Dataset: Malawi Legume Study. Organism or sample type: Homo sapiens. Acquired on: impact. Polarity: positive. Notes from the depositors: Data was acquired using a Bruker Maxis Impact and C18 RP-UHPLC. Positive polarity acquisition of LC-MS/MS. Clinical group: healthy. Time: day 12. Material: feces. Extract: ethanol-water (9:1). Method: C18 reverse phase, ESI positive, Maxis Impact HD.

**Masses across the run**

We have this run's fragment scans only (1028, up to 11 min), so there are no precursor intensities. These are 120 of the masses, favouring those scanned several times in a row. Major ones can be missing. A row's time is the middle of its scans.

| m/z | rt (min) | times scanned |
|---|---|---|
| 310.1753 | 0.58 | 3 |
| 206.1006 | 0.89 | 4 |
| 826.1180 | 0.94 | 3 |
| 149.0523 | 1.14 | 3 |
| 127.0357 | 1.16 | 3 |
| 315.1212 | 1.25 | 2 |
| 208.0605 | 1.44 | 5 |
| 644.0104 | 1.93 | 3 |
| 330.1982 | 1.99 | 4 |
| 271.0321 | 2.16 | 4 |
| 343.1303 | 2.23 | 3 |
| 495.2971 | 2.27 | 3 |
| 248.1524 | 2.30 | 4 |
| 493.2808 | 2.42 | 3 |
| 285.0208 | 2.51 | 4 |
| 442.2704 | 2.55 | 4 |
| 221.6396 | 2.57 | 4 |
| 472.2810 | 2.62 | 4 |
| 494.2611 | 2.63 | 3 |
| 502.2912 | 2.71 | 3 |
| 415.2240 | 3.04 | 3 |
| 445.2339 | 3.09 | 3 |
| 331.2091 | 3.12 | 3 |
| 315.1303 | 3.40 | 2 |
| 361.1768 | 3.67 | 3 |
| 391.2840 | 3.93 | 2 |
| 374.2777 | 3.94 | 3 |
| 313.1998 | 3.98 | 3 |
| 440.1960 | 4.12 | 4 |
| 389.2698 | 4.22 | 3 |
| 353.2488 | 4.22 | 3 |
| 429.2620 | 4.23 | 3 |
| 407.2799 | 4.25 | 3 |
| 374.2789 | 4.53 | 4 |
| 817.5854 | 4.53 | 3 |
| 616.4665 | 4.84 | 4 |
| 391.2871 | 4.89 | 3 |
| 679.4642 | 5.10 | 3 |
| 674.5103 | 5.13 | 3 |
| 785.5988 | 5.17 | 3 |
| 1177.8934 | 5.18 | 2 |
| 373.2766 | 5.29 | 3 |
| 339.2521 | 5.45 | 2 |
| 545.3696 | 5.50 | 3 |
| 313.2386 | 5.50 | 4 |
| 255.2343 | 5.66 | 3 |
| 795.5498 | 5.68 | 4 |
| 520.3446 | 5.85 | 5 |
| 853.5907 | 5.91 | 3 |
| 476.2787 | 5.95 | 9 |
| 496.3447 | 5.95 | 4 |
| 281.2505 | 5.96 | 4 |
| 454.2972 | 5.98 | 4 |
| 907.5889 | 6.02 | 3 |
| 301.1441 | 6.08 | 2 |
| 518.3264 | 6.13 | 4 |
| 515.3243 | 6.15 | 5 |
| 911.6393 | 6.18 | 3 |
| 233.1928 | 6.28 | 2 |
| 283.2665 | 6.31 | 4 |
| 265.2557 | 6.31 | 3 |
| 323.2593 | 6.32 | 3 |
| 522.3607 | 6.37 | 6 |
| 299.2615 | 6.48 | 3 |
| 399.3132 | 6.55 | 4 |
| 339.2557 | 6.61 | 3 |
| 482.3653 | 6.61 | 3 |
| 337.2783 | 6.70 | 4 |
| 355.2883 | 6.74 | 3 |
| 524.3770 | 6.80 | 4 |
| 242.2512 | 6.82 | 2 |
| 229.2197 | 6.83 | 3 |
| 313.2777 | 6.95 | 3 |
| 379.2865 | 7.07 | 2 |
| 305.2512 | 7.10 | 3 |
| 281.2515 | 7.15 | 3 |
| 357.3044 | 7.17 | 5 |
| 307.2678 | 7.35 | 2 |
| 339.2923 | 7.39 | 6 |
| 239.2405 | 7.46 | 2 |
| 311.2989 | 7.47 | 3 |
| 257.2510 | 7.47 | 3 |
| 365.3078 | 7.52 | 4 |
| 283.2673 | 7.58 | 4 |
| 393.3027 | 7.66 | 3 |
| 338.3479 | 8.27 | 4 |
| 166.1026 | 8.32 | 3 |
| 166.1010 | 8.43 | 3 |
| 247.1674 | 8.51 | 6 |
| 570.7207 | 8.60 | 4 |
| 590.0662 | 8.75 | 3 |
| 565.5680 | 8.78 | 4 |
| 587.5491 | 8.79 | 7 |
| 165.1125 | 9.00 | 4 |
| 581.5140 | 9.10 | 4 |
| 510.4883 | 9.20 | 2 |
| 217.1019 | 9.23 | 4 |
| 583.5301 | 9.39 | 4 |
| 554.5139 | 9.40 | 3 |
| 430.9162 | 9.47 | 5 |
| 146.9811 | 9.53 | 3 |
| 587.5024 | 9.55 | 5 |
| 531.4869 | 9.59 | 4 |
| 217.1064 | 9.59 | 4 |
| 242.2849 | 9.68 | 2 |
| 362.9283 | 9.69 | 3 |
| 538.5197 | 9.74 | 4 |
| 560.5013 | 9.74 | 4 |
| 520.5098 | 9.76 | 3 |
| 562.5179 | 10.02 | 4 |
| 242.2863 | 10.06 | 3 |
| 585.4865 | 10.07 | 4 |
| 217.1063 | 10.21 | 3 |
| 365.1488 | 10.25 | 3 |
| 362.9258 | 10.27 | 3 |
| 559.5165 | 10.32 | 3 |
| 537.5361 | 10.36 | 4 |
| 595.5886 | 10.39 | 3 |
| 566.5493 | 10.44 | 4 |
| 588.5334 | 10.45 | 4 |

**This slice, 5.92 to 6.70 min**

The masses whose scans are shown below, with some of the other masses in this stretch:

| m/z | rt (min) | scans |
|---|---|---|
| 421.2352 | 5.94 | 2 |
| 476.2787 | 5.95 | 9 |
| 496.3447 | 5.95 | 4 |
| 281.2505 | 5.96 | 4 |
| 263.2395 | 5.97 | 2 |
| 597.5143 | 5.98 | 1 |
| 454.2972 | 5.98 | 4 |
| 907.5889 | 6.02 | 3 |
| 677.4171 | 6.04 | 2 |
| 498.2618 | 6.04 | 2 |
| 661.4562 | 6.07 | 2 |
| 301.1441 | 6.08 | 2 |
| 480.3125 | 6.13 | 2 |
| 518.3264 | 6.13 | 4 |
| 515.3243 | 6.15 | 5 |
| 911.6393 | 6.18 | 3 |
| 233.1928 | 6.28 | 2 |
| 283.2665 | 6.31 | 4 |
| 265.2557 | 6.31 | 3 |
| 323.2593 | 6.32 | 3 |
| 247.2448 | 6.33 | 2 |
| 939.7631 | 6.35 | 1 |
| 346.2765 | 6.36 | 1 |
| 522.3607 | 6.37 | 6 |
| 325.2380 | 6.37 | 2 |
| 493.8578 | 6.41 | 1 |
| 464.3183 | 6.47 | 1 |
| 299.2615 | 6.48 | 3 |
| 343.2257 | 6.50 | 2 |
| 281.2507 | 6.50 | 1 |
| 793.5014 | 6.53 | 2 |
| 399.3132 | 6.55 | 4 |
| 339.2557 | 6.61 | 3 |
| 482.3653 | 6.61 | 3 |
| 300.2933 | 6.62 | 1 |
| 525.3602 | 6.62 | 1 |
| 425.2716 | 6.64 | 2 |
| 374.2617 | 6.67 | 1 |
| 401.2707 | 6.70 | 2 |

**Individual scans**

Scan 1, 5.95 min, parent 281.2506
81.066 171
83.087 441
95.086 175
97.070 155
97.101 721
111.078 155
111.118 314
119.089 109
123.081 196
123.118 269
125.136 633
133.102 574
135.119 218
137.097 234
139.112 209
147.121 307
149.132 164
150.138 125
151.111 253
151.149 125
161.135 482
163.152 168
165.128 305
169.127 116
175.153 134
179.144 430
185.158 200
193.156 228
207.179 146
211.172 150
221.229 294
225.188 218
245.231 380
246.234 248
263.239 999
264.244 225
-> Precursor loses H2O to 263.239, 2 H2O to 245.231, C4H8 to 225.188, C2H4O2 to 221.229. By mass alone: 151.149 C11H19+, 137.097 C9H13O+, 123.118 C9H15+, 123.081 C8H11O+, 111.118 C8H15+.

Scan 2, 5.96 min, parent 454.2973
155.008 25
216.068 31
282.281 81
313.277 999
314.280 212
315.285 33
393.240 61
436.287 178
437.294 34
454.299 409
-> The ion is C21H45NO7P+. This scan alone may not settle the call. Some main peaks are unassigned, so the spectrum may be mixed.

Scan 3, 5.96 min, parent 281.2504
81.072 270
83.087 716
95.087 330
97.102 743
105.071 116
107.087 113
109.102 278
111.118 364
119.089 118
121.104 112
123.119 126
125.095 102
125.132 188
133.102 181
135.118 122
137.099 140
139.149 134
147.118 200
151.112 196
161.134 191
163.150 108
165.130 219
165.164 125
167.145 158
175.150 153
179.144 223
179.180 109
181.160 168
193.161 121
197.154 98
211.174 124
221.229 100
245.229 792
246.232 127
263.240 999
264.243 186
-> Precursor loses H2O to 263.240, 2 H2O to 245.229, C2H4O2 to 221.229. By mass alone: 139.149 C10H19+, 109.102 C8H13+, 97.102 C7H13+, 95.087 C7H11+, 83.087 C6H11+.

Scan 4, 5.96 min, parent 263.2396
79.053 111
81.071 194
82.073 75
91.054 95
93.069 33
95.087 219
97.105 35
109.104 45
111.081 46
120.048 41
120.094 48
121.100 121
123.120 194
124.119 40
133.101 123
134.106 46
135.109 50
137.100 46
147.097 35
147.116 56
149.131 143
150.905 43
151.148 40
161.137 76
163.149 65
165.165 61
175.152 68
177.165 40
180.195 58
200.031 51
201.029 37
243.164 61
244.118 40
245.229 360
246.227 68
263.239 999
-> Precursor loses H2O to 245.229. By mass alone: 165.165 C12H21+, 163.149 C12H19+, 111.081 C7H11O+, 81.071 C6H9+.

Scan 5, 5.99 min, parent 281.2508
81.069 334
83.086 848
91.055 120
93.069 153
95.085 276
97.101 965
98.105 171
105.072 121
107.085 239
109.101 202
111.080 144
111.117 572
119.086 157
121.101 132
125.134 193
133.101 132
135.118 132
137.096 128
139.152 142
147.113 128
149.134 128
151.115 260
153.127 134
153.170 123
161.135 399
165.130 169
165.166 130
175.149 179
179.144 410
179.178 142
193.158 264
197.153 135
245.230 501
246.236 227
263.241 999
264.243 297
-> The ion is C18H33O2+. Confidence 1.00. Class: Fatty Acyls.

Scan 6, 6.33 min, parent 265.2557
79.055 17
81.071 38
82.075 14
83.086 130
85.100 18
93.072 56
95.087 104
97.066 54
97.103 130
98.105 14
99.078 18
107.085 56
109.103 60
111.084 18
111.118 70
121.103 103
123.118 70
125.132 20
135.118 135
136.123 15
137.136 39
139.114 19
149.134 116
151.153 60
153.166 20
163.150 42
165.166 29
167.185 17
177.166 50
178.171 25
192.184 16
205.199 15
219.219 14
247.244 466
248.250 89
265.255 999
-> Precursor loses H2O to 247.244. By mass alone: 149.134 C11H17+, 95.087 C7H11+.

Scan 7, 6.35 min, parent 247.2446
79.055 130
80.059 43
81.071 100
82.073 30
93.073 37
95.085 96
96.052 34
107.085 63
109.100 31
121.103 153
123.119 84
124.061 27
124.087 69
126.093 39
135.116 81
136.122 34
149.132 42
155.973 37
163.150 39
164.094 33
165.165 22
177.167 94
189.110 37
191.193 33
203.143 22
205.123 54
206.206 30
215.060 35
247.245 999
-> By mass alone: 165.165 C12H21+, 81.071 C6H9+, 79.055 C6H7+.

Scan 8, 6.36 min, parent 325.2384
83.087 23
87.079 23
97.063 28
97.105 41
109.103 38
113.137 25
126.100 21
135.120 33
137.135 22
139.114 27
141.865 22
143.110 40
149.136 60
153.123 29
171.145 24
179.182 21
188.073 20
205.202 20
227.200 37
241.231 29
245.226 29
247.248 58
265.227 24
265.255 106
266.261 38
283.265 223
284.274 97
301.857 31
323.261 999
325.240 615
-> Ion formula probably C19H33O4+. The call may need more than this one scan. Some main peaks are unassigned, so the spectrum may be mixed.

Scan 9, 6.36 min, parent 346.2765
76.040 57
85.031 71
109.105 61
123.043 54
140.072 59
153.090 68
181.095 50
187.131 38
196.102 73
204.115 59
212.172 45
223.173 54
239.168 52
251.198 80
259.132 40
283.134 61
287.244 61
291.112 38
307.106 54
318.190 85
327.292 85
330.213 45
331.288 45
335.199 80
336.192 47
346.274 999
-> Ion formula probably C22H36NO2+. This scan alone may not settle the call.

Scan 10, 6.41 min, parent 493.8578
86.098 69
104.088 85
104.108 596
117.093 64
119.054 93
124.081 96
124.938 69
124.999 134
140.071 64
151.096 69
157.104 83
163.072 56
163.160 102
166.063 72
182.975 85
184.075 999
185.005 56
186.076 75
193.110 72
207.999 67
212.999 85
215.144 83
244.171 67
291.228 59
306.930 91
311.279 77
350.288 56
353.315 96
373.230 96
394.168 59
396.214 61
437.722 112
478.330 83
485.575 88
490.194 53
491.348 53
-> By mass alone: 104.108 C5H14NO+, 86.098 C5H12N+. Commonly read as 104.108 (choline), though other structures fit.

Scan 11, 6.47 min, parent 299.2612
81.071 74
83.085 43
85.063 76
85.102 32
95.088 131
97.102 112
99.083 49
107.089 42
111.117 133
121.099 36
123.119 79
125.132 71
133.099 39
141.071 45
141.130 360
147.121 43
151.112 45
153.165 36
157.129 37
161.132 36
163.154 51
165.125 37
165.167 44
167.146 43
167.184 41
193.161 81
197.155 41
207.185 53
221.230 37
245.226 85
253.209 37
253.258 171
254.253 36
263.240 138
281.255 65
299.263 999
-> Precursor loses 2 H2O to 263.240. By mass alone: 153.165 C11H21+, 97.102 C7H13+, 85.102 C6H13+, 83.085 C6H11+, 81.071 C6H9+.

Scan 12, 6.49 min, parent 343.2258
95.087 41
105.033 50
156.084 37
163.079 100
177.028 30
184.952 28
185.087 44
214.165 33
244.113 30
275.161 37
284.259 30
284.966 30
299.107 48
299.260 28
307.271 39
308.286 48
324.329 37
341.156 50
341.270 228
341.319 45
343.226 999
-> Ion formula probably C20H32NaO3+. This scan alone may not settle the call.

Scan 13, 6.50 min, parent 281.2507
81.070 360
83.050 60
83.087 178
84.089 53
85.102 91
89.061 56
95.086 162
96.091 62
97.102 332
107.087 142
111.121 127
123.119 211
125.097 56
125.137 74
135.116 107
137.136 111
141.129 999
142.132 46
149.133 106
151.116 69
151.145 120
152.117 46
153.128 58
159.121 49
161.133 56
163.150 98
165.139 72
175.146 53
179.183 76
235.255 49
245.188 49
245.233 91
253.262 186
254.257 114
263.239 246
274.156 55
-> Possibly a dimer of the ion at 141.129. Precursor loses H2O to 263.239. By mass alone: 153.128 C10H17O+, 141.129 C9H17O+, 97.102 C7H13+, 85.102 C6H13+, 81.070 C6H9+.

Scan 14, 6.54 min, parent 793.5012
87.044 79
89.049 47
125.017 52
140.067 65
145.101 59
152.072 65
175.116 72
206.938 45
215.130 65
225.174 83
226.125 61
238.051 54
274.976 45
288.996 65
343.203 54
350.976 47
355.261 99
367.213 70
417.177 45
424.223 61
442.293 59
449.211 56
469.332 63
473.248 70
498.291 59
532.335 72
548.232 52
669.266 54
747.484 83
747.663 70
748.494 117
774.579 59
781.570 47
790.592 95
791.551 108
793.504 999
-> Ion formula probably C42H75NaO10P+. Another ion of the same compound would help confirm this.

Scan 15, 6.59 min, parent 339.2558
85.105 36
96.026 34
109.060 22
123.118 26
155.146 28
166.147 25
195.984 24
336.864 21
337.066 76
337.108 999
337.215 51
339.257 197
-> Ion formula probably C20H35O4+. This scan alone may not settle the call. Some main peaks are unassigned, so the spectrum may be mixed.

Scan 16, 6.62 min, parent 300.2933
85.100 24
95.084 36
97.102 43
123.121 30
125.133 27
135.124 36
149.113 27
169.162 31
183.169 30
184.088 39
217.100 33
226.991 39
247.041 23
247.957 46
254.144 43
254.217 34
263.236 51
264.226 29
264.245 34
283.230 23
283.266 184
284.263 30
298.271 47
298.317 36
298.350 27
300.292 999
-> Precursor loses NH3 to 283.266. By mass alone: 97.102 C7H13+.

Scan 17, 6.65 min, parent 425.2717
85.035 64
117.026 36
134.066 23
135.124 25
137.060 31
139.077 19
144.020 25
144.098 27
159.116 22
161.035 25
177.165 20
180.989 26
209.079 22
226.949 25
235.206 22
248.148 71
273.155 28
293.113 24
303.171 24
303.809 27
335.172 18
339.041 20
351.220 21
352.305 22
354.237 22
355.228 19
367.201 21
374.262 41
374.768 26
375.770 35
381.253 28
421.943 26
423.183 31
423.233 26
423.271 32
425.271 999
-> Ion formula probably C27H37O4+. This scan alone may not settle the call.

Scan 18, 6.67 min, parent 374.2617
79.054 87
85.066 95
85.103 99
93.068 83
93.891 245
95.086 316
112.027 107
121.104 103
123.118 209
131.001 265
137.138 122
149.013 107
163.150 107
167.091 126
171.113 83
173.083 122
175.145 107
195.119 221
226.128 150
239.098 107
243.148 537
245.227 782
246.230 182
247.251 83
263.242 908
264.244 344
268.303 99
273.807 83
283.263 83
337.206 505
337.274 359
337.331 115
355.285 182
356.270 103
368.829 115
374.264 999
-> By mass alone: 95.086 C7H11+, 79.054 C6H7+.

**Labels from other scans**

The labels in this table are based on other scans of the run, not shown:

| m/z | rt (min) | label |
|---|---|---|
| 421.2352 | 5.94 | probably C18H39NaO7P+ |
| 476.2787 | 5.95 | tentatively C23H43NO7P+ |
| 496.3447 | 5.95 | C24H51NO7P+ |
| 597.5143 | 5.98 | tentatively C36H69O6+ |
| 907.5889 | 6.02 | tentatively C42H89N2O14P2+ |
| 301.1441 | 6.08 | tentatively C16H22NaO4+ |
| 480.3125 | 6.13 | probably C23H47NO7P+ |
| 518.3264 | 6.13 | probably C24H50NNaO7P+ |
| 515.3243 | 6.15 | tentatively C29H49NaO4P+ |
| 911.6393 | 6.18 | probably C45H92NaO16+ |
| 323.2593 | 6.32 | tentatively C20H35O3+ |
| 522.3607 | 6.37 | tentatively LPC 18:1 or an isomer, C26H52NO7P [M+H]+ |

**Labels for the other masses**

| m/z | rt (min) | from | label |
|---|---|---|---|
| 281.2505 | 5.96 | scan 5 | C18H33O2+ |
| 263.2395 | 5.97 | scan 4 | unknown |
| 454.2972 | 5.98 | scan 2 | probably C21H45NO7P+ (the spectrum may be mixed) |
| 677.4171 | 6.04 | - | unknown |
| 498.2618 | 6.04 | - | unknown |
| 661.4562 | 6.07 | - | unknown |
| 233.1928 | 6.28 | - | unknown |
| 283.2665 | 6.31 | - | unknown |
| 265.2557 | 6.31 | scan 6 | unknown |
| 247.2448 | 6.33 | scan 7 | unknown |
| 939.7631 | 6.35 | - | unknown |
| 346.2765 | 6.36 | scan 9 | tentatively C22H36NO2+ |
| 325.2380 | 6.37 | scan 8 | tentatively C19H33O4+ (the spectrum may be mixed) |
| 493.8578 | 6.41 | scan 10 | unknown |
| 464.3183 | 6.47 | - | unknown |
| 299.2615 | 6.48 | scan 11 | unknown |
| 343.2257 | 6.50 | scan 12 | tentatively C20H32NaO3+ |
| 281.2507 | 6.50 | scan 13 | unknown |
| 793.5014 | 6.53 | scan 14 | tentatively C42H75NaO10P+ |
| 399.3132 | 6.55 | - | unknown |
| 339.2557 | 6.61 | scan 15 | tentatively C20H35O4+ (the spectrum may be mixed) |
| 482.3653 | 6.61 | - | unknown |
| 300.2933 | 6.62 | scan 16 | unknown |
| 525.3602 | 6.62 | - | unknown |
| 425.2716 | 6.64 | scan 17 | tentatively C27H37O4+ |
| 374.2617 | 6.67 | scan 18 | unknown |
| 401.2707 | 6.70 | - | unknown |